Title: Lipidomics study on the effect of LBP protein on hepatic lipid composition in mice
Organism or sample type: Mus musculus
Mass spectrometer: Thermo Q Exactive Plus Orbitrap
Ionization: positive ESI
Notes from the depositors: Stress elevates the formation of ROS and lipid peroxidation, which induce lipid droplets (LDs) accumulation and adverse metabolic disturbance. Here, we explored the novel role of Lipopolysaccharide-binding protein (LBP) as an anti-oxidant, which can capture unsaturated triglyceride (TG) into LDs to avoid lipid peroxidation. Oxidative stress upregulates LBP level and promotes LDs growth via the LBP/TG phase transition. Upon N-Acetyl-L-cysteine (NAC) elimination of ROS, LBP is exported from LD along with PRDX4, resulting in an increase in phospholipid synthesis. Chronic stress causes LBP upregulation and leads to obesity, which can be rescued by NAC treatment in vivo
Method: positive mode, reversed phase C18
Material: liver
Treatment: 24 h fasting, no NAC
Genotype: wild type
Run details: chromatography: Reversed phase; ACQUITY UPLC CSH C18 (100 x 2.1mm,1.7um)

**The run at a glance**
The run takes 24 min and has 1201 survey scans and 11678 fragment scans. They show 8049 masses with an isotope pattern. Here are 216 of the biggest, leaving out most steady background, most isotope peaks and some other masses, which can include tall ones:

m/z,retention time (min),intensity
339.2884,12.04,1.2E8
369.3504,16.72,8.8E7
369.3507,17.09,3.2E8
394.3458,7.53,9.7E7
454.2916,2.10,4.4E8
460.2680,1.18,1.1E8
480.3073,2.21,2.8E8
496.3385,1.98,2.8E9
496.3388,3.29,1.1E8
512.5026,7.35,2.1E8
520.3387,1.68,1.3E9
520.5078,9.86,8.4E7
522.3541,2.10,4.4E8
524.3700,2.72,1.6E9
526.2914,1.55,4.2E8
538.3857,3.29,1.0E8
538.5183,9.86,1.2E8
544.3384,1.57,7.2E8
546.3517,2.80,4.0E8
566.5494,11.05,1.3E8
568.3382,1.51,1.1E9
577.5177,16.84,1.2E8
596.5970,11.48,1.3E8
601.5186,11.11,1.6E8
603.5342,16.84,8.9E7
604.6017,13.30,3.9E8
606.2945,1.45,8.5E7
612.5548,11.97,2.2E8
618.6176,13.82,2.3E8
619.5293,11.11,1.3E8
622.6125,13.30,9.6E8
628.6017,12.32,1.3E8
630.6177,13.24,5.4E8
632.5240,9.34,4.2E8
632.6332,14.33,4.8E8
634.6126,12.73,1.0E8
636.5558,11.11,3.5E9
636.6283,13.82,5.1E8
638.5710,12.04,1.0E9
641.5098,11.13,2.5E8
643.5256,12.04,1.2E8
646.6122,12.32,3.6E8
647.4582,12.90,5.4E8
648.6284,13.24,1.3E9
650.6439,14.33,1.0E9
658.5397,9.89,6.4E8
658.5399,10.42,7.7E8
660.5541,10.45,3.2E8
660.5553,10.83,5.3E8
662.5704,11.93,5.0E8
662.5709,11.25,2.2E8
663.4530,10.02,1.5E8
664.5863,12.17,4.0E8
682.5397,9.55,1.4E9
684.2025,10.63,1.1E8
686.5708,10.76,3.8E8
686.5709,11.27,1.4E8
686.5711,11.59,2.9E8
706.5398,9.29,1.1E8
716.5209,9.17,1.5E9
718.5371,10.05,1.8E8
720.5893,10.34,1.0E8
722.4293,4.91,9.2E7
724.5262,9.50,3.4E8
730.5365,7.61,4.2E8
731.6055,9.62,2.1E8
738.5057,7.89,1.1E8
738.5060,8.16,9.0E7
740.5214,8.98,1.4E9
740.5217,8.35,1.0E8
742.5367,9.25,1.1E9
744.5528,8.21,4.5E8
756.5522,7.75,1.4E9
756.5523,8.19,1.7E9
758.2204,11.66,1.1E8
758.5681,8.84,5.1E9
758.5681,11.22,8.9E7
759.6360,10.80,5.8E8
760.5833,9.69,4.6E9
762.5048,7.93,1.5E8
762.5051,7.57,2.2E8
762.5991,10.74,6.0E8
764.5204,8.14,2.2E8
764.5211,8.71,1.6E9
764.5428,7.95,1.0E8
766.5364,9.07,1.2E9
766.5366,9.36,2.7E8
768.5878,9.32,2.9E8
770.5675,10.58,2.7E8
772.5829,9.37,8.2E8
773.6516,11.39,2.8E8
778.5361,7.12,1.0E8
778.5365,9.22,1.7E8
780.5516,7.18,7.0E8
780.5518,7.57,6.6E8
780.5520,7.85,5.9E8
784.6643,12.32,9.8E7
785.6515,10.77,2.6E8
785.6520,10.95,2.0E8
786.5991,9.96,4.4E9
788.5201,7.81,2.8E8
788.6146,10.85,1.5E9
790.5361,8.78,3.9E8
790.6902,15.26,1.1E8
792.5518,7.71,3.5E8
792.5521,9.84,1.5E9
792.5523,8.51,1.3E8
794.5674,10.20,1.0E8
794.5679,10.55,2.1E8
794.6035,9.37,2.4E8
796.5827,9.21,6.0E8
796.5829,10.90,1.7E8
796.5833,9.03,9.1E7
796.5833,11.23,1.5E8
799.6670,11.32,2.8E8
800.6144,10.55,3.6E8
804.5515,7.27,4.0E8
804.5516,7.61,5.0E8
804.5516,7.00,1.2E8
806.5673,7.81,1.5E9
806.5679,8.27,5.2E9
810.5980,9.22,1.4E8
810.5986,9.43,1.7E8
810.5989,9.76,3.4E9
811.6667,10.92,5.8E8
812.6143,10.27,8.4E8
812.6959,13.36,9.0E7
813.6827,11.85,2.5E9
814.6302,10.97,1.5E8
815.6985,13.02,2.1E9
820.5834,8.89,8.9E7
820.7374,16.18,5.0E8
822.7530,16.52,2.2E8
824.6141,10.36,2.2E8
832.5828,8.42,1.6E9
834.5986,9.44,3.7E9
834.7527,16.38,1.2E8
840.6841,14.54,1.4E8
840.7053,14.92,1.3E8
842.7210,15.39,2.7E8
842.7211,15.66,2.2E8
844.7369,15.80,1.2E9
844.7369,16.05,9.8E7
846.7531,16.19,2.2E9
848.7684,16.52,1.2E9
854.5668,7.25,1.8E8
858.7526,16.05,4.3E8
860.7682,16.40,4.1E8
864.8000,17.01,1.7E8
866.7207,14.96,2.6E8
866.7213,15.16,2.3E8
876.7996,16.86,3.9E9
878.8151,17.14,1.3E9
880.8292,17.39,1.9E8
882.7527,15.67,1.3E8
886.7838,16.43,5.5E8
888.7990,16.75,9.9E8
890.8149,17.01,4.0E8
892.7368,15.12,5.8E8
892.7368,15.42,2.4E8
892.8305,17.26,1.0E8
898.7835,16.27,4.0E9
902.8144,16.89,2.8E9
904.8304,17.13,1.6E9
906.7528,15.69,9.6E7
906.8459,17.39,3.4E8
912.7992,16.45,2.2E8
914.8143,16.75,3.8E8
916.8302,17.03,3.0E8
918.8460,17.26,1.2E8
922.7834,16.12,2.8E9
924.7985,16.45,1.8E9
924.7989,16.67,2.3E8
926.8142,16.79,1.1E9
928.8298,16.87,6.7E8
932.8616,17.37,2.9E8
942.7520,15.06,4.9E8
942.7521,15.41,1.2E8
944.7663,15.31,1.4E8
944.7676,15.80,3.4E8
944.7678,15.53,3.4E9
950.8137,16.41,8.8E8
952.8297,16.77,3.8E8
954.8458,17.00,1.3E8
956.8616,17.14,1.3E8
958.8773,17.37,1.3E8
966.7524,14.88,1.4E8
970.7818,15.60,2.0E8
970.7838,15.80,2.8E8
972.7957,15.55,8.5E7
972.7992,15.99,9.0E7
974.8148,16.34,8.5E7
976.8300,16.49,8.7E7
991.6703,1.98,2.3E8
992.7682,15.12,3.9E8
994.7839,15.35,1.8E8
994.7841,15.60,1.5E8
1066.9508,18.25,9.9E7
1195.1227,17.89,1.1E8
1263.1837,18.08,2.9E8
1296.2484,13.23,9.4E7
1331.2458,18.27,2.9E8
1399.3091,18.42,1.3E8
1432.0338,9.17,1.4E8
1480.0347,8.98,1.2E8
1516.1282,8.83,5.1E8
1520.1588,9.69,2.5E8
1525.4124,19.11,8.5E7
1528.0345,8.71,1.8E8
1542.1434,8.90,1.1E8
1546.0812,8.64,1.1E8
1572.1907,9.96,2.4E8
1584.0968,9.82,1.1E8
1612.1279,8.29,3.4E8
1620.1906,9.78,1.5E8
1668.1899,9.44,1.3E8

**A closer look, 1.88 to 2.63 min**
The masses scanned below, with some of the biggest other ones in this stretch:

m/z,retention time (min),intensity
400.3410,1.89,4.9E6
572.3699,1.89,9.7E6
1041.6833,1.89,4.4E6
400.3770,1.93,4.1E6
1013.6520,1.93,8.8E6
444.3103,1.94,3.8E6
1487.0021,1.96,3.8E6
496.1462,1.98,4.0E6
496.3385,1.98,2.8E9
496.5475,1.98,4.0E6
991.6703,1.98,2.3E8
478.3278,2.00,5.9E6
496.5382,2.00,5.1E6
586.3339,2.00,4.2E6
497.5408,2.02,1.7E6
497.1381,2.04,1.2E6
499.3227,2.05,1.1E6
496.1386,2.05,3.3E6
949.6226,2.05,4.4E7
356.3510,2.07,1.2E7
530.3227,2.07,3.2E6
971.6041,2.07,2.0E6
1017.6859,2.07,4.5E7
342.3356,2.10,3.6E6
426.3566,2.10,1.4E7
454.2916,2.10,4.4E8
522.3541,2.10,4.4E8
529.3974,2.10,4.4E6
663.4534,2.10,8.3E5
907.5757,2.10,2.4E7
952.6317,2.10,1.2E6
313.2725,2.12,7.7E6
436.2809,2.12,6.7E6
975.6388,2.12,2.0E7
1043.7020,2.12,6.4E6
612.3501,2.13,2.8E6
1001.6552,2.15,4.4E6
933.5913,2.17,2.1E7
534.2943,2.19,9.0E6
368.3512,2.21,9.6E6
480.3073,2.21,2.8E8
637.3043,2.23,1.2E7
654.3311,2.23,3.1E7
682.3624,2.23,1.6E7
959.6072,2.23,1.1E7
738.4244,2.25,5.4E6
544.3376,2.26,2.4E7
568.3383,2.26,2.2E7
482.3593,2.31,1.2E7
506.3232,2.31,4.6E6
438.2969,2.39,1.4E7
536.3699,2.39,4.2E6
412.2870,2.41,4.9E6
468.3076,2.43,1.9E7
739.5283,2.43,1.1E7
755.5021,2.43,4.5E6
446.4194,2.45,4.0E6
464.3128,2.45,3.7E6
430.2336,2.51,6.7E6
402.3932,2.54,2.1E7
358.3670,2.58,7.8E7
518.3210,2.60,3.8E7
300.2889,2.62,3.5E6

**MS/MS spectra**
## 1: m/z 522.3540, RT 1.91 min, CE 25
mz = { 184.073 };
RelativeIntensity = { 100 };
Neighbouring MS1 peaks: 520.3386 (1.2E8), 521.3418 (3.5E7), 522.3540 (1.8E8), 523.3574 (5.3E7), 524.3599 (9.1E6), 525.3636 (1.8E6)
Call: Ion formula C26H53NO7P+; adduct and structure open. Estimated probability 1.00. Class: Glycerophospholipids.
Peak assignments: m/z 184.073 C5H15NO4P+

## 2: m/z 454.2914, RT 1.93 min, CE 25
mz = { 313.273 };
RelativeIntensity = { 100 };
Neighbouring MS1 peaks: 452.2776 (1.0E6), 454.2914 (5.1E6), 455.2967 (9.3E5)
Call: Level 3: LPE 16:0 | C21H44NO7P | [M+H]+. The spectrum gives chain length, not branching or attachment site.

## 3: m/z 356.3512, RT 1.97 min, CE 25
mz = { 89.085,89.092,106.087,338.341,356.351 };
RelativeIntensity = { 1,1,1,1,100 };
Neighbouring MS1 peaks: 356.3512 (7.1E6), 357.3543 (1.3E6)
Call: Tentative composition C22H46NO2+. Possibly formed in the source. Estimated probability 0.58.
Peak assignments: m/z 106.087 C4H12NO2+; m/z 338.341 C22H44NO+; m/z 356.351 C22H46NO2+ (precursor)

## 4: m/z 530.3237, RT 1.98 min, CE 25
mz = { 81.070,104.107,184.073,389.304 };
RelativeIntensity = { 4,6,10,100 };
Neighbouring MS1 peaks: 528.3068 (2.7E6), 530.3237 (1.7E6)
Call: Ion formula C27H49NO7P+; adduct and structure open.

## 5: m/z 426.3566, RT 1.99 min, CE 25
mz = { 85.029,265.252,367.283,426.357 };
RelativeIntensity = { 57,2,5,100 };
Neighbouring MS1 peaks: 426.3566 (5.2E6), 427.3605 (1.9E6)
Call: Ion formula C25H48NO4+; adduct and structure open. Estimated probability 1.00. Class: Fatty Acyls.
Peak assignments: m/z 85.029 C4H5O2+; m/z 426.357 C25H48NO4+ (precursor)

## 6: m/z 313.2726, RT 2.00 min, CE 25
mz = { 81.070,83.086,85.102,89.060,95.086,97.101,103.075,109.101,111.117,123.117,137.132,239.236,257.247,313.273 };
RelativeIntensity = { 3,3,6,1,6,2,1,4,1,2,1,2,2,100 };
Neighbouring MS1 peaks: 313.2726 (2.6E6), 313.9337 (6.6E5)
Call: Ion formula C19H37O3+; adduct and structure open. Estimated probability 1.00. Class: Glycerolipids. Possibly formed in the source.
Peak assignments: m/z 81.070 C6H9+; m/z 83.086 C6H11+; m/z 85.102 C6H13+; m/z 95.086 C7H11+; m/z 97.101 C7H13+; m/z 103.075 C5H11O2+; m/z 109.101 C8H13+; m/z 111.117 C8H15+; m/z 123.117 C9H15+; m/z 137.132 C10H17+; m/z 239.236 C16H31O+; m/z 257.247 C16H33O2+; m/z 313.273 C19H37O3+ (precursor)

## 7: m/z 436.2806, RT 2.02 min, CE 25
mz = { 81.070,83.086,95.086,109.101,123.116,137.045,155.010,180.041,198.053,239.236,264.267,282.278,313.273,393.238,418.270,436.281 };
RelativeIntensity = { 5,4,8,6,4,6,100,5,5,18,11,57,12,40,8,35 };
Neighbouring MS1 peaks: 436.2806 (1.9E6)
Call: Comes out with scan 2, and together they fit one molecule, C21H44NO7P, as [M+H]+ there and [M+H-H2O]+ here. So this ion is probably C21H43NO6P+.

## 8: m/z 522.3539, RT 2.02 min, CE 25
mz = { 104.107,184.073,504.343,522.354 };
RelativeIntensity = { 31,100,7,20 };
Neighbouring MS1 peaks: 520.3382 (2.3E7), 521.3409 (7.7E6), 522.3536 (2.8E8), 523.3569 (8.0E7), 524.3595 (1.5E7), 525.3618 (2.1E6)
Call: Lipid: LPC 18:1 (C26H52NO7P, [M+H]+).
Peak assignments: m/z 104.107 C5H14NO+; m/z 184.073 C5H15NO4P+; m/z 522.354 C26H53NO7P+ (precursor)

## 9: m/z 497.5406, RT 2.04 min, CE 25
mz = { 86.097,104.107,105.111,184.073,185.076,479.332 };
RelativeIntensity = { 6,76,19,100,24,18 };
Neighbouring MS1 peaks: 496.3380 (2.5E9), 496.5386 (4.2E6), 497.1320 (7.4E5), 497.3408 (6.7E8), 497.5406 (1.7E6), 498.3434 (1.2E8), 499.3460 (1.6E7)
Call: Low-mass fragments fit 104.107 C5H14NO+, 86.097 C5H12N+. Commonly read as 104.107 (choline), though other structures fit. Formula: undetermined. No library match. The spectrum may be mixed.

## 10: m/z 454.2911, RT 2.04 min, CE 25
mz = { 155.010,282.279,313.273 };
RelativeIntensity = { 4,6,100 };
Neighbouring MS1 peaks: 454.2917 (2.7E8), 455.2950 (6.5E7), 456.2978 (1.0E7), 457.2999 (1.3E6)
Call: Level 3: LPE 16:0 | C21H44NO7P | [M+H]+. Branching and the place of the chain on the backbone are not determined.
Peak assignments: m/z 155.010 C3H8O5P+; m/z 282.279 C18H36NO+

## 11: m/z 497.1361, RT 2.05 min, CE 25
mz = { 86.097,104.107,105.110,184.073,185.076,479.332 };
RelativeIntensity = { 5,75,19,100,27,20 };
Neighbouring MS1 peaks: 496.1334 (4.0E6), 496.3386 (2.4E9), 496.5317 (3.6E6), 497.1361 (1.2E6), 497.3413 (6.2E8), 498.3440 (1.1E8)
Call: Low-mass fragments fit 104.107 C5H14NO+, 86.097 C5H12N+. Commonly read as 104.107 (choline), though other structures fit. Formula: undetermined. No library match. The spectrum may be mixed.

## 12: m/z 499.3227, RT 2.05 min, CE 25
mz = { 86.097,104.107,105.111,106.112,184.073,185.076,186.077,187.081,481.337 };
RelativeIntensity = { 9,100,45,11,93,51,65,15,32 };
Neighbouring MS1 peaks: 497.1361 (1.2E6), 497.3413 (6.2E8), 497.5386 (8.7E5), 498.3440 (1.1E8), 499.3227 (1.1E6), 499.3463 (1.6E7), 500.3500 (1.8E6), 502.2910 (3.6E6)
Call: Low-mass fragments fit 104.107 C5H14NO+, 86.097 C5H12N+. Commonly read as 104.107 (choline), though other structures fit. Formula: undetermined. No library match. The spectrum may be mixed.

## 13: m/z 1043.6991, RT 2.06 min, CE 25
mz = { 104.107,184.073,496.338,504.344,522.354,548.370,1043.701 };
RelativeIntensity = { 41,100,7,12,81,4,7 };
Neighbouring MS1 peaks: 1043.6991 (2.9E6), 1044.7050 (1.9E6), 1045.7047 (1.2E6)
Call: Appears at about the same time as scan 8, and the two masses fit one molecule, C26H52NO7P, as [M+H]+ there and [2M+H]+ here. That would make the ion C52H105N2O14P2+.
Peak assignments: m/z 104.107 C5H14NO+; m/z 184.073 C5H15NO4P+; m/z 504.344 C26H51NO6P+; m/z 1043.701 C52H105N2O14P2+ (precursor)

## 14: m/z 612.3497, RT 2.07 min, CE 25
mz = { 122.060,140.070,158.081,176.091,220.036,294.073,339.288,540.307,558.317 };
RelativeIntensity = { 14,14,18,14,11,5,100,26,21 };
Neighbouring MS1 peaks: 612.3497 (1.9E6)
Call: Tentative formulas, best first: C33H51NNaO8+, score 0.15. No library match.

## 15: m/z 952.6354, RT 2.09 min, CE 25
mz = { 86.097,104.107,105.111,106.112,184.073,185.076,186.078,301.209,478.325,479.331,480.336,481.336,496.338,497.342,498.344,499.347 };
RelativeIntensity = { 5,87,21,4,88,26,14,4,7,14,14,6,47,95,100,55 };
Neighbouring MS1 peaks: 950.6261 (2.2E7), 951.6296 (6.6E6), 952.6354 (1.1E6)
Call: A weak lead: LPC 14:0, C22H46NO7P, [2M+NH4]+. This ion alone may not settle the call. Estimated probability 0.61.
Peak assignments: m/z 86.097 C5H12N+; m/z 104.107 C5H14NO+

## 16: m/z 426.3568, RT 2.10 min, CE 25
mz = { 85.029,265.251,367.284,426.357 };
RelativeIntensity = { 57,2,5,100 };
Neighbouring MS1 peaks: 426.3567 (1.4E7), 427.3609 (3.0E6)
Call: Ion formula C25H48NO4+; adduct and structure open. Estimated probability 1.00. Class: Fatty Acyls.
Peak assignments: m/z 85.029 C4H5O2+; m/z 367.284 C22H39O4+; m/z 426.357 C25H48NO4+ (precursor)

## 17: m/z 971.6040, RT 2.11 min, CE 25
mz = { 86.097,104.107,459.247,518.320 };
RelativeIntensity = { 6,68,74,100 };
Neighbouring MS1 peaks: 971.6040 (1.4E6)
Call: Low-mass fragments fit 104.107 C5H14NO+, 86.097 C5H12N+. Commonly read as 104.107 (choline), though other structures fit. Formula: undetermined. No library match.

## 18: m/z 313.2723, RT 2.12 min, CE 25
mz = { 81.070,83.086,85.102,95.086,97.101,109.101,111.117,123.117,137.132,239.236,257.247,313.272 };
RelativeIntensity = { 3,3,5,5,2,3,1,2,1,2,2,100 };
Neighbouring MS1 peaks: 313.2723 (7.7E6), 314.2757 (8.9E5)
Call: Ion formula C19H37O3+; adduct and structure open. Estimated probability 1.00. Class: Glycerolipids. Possibly formed in the source.
Peak assignments: m/z 81.070 C6H9+; m/z 83.086 C6H11+; m/z 85.102 C6H13+; m/z 95.086 C7H11+; m/z 97.101 C7H13+; m/z 109.101 C8H13+; m/z 111.117 C8H15+; m/z 123.117 C9H15+; m/z 137.132 C10H17+; m/z 239.236 C16H31O+; m/z 257.247 C16H33O2+; m/z 313.272 C19H37O3+ (precursor)

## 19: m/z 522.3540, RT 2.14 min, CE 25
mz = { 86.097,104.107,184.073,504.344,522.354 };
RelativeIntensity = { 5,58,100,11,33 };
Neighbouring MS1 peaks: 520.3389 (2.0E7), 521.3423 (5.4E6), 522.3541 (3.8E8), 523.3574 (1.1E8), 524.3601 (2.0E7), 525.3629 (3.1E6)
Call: Lipid: LPC 18:1 (C26H52NO7P, [M+H]+).
Peak assignments: m/z 86.097 C5H12N+; m/z 104.107 C5H14NO+; m/z 184.073 C5H15NO4P+; m/z 504.344 C26H51NO6P+; m/z 522.354 C26H53NO7P+ (precursor)

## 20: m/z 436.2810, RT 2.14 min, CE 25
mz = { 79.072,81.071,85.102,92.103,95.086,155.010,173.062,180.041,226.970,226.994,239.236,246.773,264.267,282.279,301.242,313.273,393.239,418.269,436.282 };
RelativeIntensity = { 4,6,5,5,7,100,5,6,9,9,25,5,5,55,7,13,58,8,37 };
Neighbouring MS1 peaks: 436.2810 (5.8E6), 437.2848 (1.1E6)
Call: This mass peaks at the same time as that of scan 2, and the two masses fit one molecule, C21H44NO7P, as [M+H]+ there and [M+H-H2O]+ here. So this ion is probably C21H43NO6P+.
Peak assignments: m/z 81.071 C6H9+; m/z 85.102 C6H13+; m/z 95.086 C7H11+; m/z 155.010 C3H8O5P+; m/z 180.041 C5H11NO4P+; m/z 239.236 C16H31O+; m/z 282.279 C18H36NO+; m/z 313.273 C19H37O3+; m/z 393.239 C19H38O6P+; m/z 436.282 C21H43NO6P+ (precursor)

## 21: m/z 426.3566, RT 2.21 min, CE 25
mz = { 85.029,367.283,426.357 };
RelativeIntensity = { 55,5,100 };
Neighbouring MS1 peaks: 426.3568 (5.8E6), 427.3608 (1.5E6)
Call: Ion formula C25H48NO4+; adduct and structure open. Estimated probability 1.00. Class: Fatty Acyls.
Peak assignments: m/z 85.029 C4H5O2+; m/z 367.283 C22H39O4+; m/z 426.357 C25H48NO4+ (precursor)

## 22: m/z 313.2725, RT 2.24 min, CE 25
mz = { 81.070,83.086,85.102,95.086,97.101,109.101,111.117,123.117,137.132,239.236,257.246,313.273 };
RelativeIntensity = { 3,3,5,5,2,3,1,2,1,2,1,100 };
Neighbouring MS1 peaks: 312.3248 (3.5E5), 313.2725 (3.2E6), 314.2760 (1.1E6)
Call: Ion formula C19H37O3+; adduct and structure open. Possibly formed in the source. Estimated probability 1.00.
Peak assignments: m/z 81.070 C6H9+; m/z 83.086 C6H11+; m/z 85.102 C6H13+; m/z 95.086 C7H11+; m/z 97.101 C7H13+; m/z 109.101 C8H13+; m/z 111.117 C8H15+; m/z 123.117 C9H15+; m/z 137.132 C10H17+; m/z 239.236 C16H31O+; m/z 313.273 C19H37O3+ (precursor)

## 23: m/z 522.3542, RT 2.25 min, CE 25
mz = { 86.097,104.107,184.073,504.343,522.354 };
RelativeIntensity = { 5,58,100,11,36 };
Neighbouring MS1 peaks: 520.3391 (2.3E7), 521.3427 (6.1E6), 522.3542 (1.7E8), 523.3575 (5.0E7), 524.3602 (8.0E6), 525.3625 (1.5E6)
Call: Fragments are those of a lysophosphatidylcholine. Mass fits LPC 18:1, C26H52NO7P, as [M+H]+.
Peak assignments: m/z 86.097 C5H12N+; m/z 104.107 C5H14NO+; m/z 184.073 C5H15NO4P+; m/z 504.343 C26H51NO6P+; m/z 522.354 C26H53NO7P+ (precursor)

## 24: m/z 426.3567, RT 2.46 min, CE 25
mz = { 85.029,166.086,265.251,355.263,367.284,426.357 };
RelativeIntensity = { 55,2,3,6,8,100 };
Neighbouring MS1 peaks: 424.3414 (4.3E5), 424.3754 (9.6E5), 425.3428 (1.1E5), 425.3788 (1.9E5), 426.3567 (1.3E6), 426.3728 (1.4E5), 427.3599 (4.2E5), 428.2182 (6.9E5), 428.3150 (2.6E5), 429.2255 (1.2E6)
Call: [M+H]+ of CAR 18:1, C25H47NO4 (rule-based lipid annotation).
Peak assignments: m/z 85.029 C4H5O2+; m/z 166.086 C9H12NO2+; m/z 367.284 C22H39O4+; m/z 426.357 C25H48NO4+ (precursor)

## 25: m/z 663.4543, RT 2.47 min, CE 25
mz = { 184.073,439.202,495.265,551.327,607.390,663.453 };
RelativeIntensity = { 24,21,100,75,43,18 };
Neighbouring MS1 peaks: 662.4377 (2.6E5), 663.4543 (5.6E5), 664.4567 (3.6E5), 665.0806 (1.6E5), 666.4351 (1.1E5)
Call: Neutral formula C42H63O4P ([M+H]+); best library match Tris(2,4-di-tert-butylphenyl)phosphate, SMILES CC(C)(C)c1ccc(OP(=O)(Oc2ccc(C(C)(C)C)cc2C(C)(C)C)Oc2ccc(C(C)(C)C)cc2C(C)(C)C)c(C(C)(C)C)c1.
Peak assignments: m/z 495.265 C30H40O4P+; m/z 551.327 C34H48O4P+; m/z 607.390 C38H56O4P+; m/z 663.453 C42H64O4P+ (precursor)

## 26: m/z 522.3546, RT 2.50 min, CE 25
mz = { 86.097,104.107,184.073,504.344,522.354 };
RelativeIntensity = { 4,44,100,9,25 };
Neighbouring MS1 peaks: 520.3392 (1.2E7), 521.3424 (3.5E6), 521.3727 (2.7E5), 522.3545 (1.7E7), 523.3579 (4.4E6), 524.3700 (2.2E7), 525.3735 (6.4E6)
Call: lysophosphatidylcholine; LPC 18:1; C26H52NO7P; [M+H]+. The chain is known only by its carbons and double bonds.
Peak assignments: m/z 86.097 C5H12N+; m/z 104.107 C5H14NO+; m/z 184.073 C5H15NO4P+; m/z 504.344 C26H51NO6P+; m/z 522.354 C26H53NO7P+ (precursor)

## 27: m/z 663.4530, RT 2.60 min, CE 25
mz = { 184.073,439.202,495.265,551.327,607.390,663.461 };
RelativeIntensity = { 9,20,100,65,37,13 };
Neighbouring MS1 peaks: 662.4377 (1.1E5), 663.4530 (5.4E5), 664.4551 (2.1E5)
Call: C42H63O4P, seen as [M+H]+. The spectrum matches Tris(2,4-di-tert-butylphenyl)phosphate, CC(C)(C)c1ccc(OP(=O)(Oc2ccc(C(C)(C)C)cc2C(C)(C)C)Oc2ccc(C(C)(C)C)cc2C(C)(C)C)c(C(C)(C)C)c1 (MSI level 2).
Peak assignments: m/z 495.265 C30H40O4P+; m/z 551.327 C34H48O4P+; m/z 607.390 C38H56O4P+; m/z 663.461 C42H64O4P+ (precursor)

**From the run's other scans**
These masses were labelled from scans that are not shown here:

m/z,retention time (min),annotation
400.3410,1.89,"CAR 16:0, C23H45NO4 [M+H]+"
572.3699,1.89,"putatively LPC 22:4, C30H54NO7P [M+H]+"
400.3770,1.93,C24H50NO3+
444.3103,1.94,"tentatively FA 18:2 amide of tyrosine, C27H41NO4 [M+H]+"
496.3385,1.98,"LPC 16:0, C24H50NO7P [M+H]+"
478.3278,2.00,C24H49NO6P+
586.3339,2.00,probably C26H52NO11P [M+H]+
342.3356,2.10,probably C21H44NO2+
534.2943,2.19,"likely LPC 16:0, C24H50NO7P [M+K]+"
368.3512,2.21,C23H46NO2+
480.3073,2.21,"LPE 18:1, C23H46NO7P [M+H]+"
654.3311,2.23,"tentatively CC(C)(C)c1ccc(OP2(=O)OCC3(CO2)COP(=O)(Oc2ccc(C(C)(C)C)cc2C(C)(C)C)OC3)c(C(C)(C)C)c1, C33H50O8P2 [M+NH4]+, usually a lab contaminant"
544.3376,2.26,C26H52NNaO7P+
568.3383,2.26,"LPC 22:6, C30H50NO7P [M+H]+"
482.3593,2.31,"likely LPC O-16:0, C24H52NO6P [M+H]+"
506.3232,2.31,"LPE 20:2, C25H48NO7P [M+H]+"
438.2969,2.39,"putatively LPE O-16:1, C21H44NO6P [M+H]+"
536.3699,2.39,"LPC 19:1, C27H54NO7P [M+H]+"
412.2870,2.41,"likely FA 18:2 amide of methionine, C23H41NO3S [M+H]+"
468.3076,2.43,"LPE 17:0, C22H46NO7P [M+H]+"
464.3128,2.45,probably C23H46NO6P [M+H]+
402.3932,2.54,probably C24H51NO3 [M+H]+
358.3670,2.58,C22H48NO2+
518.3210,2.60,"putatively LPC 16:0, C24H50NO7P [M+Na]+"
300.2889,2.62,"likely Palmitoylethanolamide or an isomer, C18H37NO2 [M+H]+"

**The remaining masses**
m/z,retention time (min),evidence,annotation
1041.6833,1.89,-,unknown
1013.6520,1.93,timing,probably [2M+Na]+ of the molecule that gives 496.3385 (LPC 16:0)
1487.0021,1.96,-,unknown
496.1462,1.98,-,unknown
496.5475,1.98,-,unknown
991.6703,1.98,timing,probably [2M+H]+ of the molecule that gives 496.3385 (LPC 16:0)
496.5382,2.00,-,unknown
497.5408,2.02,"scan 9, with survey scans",probably an isotope peak of 496.5382
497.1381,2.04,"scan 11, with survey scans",probably an isotope peak of 496.1386
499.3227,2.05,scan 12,unknown
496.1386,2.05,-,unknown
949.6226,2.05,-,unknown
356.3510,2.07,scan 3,tentatively C22H46NO2+
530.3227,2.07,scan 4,probably C27H49NO7P+
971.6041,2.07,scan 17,unknown
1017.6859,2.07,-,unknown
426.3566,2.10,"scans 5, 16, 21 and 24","CAR 18:1, C25H47NO4 [M+H]+"
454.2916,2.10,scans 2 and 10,"LPE 16:0, C21H44NO7P [M+H]+"
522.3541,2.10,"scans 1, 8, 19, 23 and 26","LPC 18:1, C26H52NO7P [M+H]+"
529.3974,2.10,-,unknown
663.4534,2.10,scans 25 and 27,"putatively Tris(2,4-di-tert-butylphenyl)phosphate, C42H63O4P [M+H]+, usually a lab contaminant"
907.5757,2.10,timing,probably [2M+H]+ of the molecule that gives 454.2916 (LPE 16:0)
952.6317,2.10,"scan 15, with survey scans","probably an isotope peak of 949.6226, and not the ion that its scan alone suggests"
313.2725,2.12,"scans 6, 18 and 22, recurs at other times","C19H37O3+ (perhaps background, or a peak's tail)"
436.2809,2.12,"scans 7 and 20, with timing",probably [M+H-H2O]+ of the molecule that gives 454.2916 (LPE 16:0)
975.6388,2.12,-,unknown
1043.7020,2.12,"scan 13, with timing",probably [2M+H]+ of the molecule that gives 522.3541 (LPC 18:1)
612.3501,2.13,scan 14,unknown
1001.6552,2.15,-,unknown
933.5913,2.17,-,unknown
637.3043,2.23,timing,"probably [M+H]+ of the molecule that gives 654.3311 (C33H50O8P2), usually a lab contaminant"
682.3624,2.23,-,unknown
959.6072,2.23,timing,probably [2M+H]+ of the molecule that gives 480.3073 (LPE 18:1)
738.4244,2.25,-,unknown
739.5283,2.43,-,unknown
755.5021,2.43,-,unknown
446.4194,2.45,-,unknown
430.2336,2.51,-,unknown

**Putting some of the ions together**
- At 1.98 min, 3 masses probably come from one molecule, LPC 16:0 (C24H50NO7P): 496.3385 [M+H]+, 991.6703 [2M+H]+ and 1013.6520 [2M+Na]+.
- At 2.10 min, 3 masses probably come from one molecule, LPE 16:0 (C21H44NO7P): 454.2916 [M+H]+, 436.2809 [M+H-H2O]+ and 907.5757 [2M+H]+.
- At 2.10 min, 2 masses probably come from one molecule, LPC 18:1 (C26H52NO7P): 522.3541 [M+H]+ and 1043.7020 [2M+H]+.
- At 2.21 min, 2 masses probably come from one molecule, LPE 18:1 (C23H46NO7P): 480.3073 [M+H]+ and 959.6072 [2M+H]+.
- At 2.23 min, 2 masses probably come from one molecule, tentatively CC(C)(C)c1ccc(OP2(=O)OCC3(CO2)COP(=O)(Oc2ccc(C(C)(C)C)cc2C(C)(C)C)OC3)c(C(C)(C)C)c1 (C33H50O8P2), usually a lab contaminant: 654.3311 [M+NH4]+ and 637.3043 [M+H]+.